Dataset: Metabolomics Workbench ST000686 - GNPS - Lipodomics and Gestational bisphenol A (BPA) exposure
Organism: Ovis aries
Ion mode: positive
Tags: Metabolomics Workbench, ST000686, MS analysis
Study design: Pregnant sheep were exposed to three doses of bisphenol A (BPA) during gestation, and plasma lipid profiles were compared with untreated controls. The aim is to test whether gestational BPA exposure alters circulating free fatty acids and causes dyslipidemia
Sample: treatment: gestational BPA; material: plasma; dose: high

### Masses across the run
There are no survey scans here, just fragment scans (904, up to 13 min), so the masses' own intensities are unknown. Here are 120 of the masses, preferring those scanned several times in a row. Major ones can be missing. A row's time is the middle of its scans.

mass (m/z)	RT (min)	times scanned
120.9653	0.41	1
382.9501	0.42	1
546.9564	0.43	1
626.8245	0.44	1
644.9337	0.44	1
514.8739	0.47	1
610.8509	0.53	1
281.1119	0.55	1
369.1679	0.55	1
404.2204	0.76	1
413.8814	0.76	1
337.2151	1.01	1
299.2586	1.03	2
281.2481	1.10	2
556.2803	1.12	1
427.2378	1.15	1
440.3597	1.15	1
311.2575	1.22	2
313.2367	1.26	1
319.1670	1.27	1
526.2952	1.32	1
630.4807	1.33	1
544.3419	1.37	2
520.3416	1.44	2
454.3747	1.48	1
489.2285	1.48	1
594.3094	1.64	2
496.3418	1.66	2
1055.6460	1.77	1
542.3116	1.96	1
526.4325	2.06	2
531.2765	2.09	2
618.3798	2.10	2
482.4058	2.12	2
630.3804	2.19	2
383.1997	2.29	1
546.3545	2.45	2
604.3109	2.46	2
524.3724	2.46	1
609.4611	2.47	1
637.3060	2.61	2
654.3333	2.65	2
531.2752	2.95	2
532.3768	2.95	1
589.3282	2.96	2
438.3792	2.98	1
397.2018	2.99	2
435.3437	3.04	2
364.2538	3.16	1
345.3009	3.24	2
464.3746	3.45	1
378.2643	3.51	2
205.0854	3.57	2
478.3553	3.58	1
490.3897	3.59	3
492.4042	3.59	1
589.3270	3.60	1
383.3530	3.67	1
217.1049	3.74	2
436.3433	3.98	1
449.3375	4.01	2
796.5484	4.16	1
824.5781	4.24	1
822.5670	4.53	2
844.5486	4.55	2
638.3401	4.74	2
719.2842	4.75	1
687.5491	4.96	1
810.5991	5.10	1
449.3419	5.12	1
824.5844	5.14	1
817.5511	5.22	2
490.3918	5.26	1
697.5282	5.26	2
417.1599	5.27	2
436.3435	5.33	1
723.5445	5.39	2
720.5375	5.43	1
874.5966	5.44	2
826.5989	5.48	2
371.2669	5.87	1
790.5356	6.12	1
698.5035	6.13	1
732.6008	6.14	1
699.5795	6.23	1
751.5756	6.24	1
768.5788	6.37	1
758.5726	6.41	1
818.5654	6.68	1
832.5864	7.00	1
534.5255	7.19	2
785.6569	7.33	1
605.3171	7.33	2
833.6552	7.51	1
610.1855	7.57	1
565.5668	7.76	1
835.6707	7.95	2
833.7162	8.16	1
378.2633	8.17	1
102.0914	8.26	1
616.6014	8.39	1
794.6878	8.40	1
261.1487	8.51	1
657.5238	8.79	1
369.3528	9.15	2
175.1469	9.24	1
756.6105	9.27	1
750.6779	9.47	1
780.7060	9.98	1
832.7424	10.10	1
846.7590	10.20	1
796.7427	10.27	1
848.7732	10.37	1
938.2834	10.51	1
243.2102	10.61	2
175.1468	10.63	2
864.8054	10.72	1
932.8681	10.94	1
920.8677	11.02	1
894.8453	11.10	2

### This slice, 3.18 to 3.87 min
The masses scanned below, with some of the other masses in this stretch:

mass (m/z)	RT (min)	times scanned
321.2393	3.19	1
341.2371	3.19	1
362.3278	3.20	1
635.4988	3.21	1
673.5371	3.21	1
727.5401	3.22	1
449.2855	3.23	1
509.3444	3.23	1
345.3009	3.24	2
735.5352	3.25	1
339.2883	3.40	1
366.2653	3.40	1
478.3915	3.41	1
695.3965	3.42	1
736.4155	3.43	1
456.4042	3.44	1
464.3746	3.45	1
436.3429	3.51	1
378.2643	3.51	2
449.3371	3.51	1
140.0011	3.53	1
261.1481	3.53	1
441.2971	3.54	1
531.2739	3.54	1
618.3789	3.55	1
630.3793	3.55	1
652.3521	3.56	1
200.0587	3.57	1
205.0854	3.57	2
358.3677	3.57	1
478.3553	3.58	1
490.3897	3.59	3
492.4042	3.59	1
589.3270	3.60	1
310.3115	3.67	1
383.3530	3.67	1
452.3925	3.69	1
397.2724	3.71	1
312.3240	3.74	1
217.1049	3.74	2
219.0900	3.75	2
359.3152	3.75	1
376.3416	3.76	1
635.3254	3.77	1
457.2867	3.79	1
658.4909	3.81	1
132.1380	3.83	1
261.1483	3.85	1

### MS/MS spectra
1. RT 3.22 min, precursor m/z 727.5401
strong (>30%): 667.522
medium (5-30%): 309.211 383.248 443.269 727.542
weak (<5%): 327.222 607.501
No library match. Candidate ion formulas, none certain: C40H76N2O7P+, score 0.12.

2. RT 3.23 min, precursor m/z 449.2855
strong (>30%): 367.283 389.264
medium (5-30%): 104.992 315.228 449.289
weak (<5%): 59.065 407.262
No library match. Candidate ion formulas, none certain: C21H41N2O8+, score 0.11. Neutral losses: C2H4O2 to 389.264.

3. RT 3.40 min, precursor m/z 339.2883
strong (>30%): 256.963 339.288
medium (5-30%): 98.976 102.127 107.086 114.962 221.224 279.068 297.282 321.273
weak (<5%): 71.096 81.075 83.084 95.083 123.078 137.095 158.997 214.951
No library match. Formula: undetermined. By mass alone: 107.086 C8H11+, 102.127 C6H16N+.

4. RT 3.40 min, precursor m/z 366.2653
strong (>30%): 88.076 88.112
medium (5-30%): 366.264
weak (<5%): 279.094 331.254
Tentative composition C21H36NO4+. (p = 0.85).
Fragment ions:
- m/z 88.076 C4H10NO+
- m/z 88.112 C5H14N+
- m/z 366.264 C21H36NO4+ precursor

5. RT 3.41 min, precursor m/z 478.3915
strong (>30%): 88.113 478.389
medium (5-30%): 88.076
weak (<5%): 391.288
Tentative composition C29H52NO4+. A better scan would help confirm this. (p = 0.85).
Fragment ions:
- m/z 88.076 C4H10NO+
- m/z 88.113 C5H14N+
- m/z 478.389 C29H52NO4+ precursor

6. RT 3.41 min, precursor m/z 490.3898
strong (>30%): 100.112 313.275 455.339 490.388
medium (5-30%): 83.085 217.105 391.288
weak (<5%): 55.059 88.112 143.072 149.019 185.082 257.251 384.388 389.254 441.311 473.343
Ion C30H52NO4+, likely [M+H]+ of C30H51NO4; structure open. (p = 0.74). Likely class: Steroids and steroid derivatives.
Fragment ions:
- m/z 83.085 C6H11+
- m/z 100.112 C6H14N+
- m/z 313.275 C19H37O3+ loss of C11H15NO
- m/z 490.388 C30H52NO4+ precursor

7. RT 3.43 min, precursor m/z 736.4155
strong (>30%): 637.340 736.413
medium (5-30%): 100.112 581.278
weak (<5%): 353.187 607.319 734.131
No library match. Candidate ion formulas, none certain: C35H62NO15+, score 0.19. By mass alone: 100.112 C6H14N+.

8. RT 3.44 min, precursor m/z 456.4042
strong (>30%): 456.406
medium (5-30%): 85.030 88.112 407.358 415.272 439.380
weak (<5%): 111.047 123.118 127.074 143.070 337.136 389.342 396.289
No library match. Formula: undetermined. By mass alone: 123.118 C9H15+, 88.112 C5H14N+, 85.030 C4H5O2+.

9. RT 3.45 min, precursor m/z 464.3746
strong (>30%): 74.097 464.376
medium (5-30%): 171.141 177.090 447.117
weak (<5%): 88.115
Tentative composition C28H50NO4+. (p = 0.73). Likely class: Steroids and steroid derivatives. A better scan would help confirm this.
Fragment ions:
- m/z 74.097 C4H12N+
- m/z 177.090 C11H13O2+
- m/z 464.376 C28H50NO4+ precursor

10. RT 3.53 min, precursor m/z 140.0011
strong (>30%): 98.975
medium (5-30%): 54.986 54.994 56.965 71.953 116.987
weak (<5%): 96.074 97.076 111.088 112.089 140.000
Likely inorganic or metal-containing ion. (p = 0.80)

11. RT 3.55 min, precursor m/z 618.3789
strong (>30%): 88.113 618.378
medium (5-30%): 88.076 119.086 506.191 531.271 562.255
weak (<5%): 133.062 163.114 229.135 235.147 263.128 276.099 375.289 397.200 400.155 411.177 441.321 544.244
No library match. Formula: undetermined. By mass alone: 119.086 C9H11+, 88.113 C5H14N+, 88.076 C4H10NO+.

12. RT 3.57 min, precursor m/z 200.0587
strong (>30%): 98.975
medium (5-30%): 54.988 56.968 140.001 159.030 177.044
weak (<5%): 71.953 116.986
Likely calcium adduct ion: CaC7H14NO3+. (p = 0.58)

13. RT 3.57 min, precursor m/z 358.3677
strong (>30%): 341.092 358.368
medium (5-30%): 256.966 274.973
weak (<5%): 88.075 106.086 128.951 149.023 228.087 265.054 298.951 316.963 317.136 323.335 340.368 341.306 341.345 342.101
Tentative composition C22H48NO2+.

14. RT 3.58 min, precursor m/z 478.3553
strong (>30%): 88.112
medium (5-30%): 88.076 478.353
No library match. Candidate ion formulas, none certain: C28H48NO5+, score 0.67; C25H52NO5S+, score 0.11. The first would be C28H47NO5 as [M+H]+. Assuming C28H48NO5+: fragment formulas: 88.112 C5H14N+, 88.076 C4H10NO+.

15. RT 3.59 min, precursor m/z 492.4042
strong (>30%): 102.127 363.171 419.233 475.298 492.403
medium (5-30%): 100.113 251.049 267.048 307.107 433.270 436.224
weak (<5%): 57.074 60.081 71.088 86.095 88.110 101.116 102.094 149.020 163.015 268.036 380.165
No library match. Formula: undetermined. By mass alone: 102.127 C6H16N+, 100.113 C6H14N+.

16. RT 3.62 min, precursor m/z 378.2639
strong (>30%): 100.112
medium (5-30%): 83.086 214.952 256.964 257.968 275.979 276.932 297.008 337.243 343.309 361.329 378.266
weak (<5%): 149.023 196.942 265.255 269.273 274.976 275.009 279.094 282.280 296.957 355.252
Ion C22H36NO4+, likely [M+H]+ of C22H35NO4; structure open. (p = 0.81). Likely class: Benzene and substituted derivatives.
Fragment ions:
- m/z 83.086 C6H11+
- m/z 100.112 C6H14N+
- m/z 149.023 C8H5O3+
- m/z 378.266 C22H36NO4+ precursor

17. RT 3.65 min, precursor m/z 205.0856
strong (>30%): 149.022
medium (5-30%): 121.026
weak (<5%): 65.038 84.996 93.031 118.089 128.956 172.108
Likely Monobutyl phthalate, CCCCOC(=O)c1ccccc1C(=O)O or a close isomer (C12H14O4, [M+H-H2O]+). (p = 0.81). Likely class: Benzene and substituted derivatives.
Chance of each structure for C12H14O4 [M+H-H2O]+:
- Monobutyl phthalate, CCCCOC(=O)c1ccccc1C(=O)O 0.38
- not listed 0.62
Fragment ions:
- m/z 65.038 C5H5+ loss of C7H8O3
- m/z 149.022 C8H5O3+ loss of C4H8

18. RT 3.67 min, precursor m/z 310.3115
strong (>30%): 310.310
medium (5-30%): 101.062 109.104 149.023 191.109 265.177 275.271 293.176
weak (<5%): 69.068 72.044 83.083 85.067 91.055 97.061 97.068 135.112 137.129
Tentative composition C20H40NO+. A better scan would help confirm this.

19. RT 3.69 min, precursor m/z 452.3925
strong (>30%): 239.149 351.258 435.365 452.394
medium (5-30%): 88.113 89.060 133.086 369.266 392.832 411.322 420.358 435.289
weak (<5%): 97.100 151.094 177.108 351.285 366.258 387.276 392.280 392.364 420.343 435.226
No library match. Formula: undetermined. Neutral losses: NH3 to 435.365. By mass alone: 89.060 C4H9O2+, 88.113 C5H14N+.

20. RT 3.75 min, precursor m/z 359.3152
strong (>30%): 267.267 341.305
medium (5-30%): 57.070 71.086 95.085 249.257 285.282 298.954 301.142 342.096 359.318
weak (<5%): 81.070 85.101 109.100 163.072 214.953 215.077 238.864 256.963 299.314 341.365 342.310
Likely the lipid MG 18:0 (C21H42O4, [M+H]+). (p = 0.73).
Fragment ions:
- m/z 57.070 C4H9+
- m/z 71.086 C5H11+
- m/z 95.085 C7H11+
- m/z 249.257 C18H33+
- m/z 267.267 C18H35O+ loss of C3H8O3
- m/z 341.305 C21H41O3+ loss of H2O
- m/z 359.318 C21H43O4+ precursor

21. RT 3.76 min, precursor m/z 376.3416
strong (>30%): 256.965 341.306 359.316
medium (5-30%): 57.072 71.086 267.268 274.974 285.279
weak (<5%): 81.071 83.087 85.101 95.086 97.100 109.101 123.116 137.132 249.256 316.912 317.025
Appears at about the same time as scan 20, and the two masses fit one molecule, C21H42O4, as [M+H]+ there and [M+NH4]+ here. So this ion is probably C21H46NO4+.
Fragment ions:
- m/z 71.086 C5H11+
- m/z 267.268 C18H35O+
- m/z 285.279 C18H37O2+ loss of C3H9NO2
- m/z 341.306 C21H41O3+ loss of H2O + NH3
- m/z 359.316 C21H43O4+ loss of NH3

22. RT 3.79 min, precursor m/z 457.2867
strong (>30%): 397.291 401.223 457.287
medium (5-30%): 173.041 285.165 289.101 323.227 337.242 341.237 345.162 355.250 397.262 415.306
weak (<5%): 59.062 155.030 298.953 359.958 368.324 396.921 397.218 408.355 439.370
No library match. Formula: undetermined. Neutral losses: C4H8 to 401.223, C2H4O2 to 397.262.

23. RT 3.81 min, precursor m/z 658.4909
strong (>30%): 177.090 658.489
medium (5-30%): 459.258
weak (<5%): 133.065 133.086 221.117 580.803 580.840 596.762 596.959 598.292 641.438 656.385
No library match. Candidate ion formulas, none certain: C36H68NO9+, score 0.25.

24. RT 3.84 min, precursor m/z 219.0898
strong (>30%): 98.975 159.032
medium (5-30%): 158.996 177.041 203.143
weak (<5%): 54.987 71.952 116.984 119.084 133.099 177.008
Likely metal adduct ion. (p = 0.71)

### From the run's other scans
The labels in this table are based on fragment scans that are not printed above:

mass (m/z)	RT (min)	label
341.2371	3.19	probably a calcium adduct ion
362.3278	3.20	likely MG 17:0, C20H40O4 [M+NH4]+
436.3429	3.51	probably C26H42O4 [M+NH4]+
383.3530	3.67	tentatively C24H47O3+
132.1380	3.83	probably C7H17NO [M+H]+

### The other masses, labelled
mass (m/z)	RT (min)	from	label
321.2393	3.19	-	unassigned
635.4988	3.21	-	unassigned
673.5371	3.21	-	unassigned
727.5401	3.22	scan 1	unassigned
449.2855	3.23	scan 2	unassigned
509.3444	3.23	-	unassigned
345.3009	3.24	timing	probably [M+H]+ of the molecule that gives 362.3278 (likely MG 17:0)
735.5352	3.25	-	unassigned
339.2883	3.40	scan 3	unassigned
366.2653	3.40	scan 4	tentatively C21H36NO4+
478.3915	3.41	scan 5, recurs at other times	tentatively C29H52NO4+ (perhaps background, or a peak's tail)
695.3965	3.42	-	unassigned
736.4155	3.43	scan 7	unassigned
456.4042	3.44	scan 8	unassigned
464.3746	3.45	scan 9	tentatively C28H50NO4+
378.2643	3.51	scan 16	probably C22H35NO4 [M+H]+
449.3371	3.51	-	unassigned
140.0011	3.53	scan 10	probably an inorganic or metal-containing ion
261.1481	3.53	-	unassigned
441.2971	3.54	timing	probably [M+Na]+ of the molecule that gives 436.3429 (C26H42O4)
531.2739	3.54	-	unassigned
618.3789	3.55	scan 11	unassigned
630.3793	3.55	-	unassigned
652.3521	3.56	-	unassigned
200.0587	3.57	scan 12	probably a calcium adduct ion
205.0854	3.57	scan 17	likely Monobutyl phthalate or an isomer, C12H14O4 [M+H-H2O]+, usually a lab contaminant
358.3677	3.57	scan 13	tentatively C22H48NO2+
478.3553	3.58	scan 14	unassigned
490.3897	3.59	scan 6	probably C30H51NO4 [M+H]+
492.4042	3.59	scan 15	unassigned
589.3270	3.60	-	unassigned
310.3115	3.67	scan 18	tentatively C20H40NO+
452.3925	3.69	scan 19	unassigned
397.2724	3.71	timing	probably [M+K]+ of the molecule that gives 359.3152 (likely MG 18:0)
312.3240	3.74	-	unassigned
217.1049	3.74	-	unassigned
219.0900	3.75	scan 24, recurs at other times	probably a metal adduct ion (perhaps background, or a peak's tail)
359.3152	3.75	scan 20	likely MG 18:0, C21H42O4 [M+H]+
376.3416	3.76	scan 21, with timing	probably [M+NH4]+ of the molecule that gives 359.3152 (likely MG 18:0)
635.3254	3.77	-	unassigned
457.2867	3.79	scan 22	unassigned
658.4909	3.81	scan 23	unassigned
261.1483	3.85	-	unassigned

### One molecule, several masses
- At 3.20 min, 2 masses probably come from one molecule, likely MG 17:0 (C20H40O4): 362.3278 [M+NH4]+ and 345.3009 [M+H]+.
- At 3.51 min, 2 masses probably come from one molecule, C26H42O4: 436.3429 [M+NH4]+ and 441.2971 [M+Na]+.
- At 3.75 min, 3 masses probably come from one molecule, likely MG 18:0 (C21H42O4): 359.3152 [M+H]+, 376.3416 [M+NH4]+ and 397.2724 [M+K]+.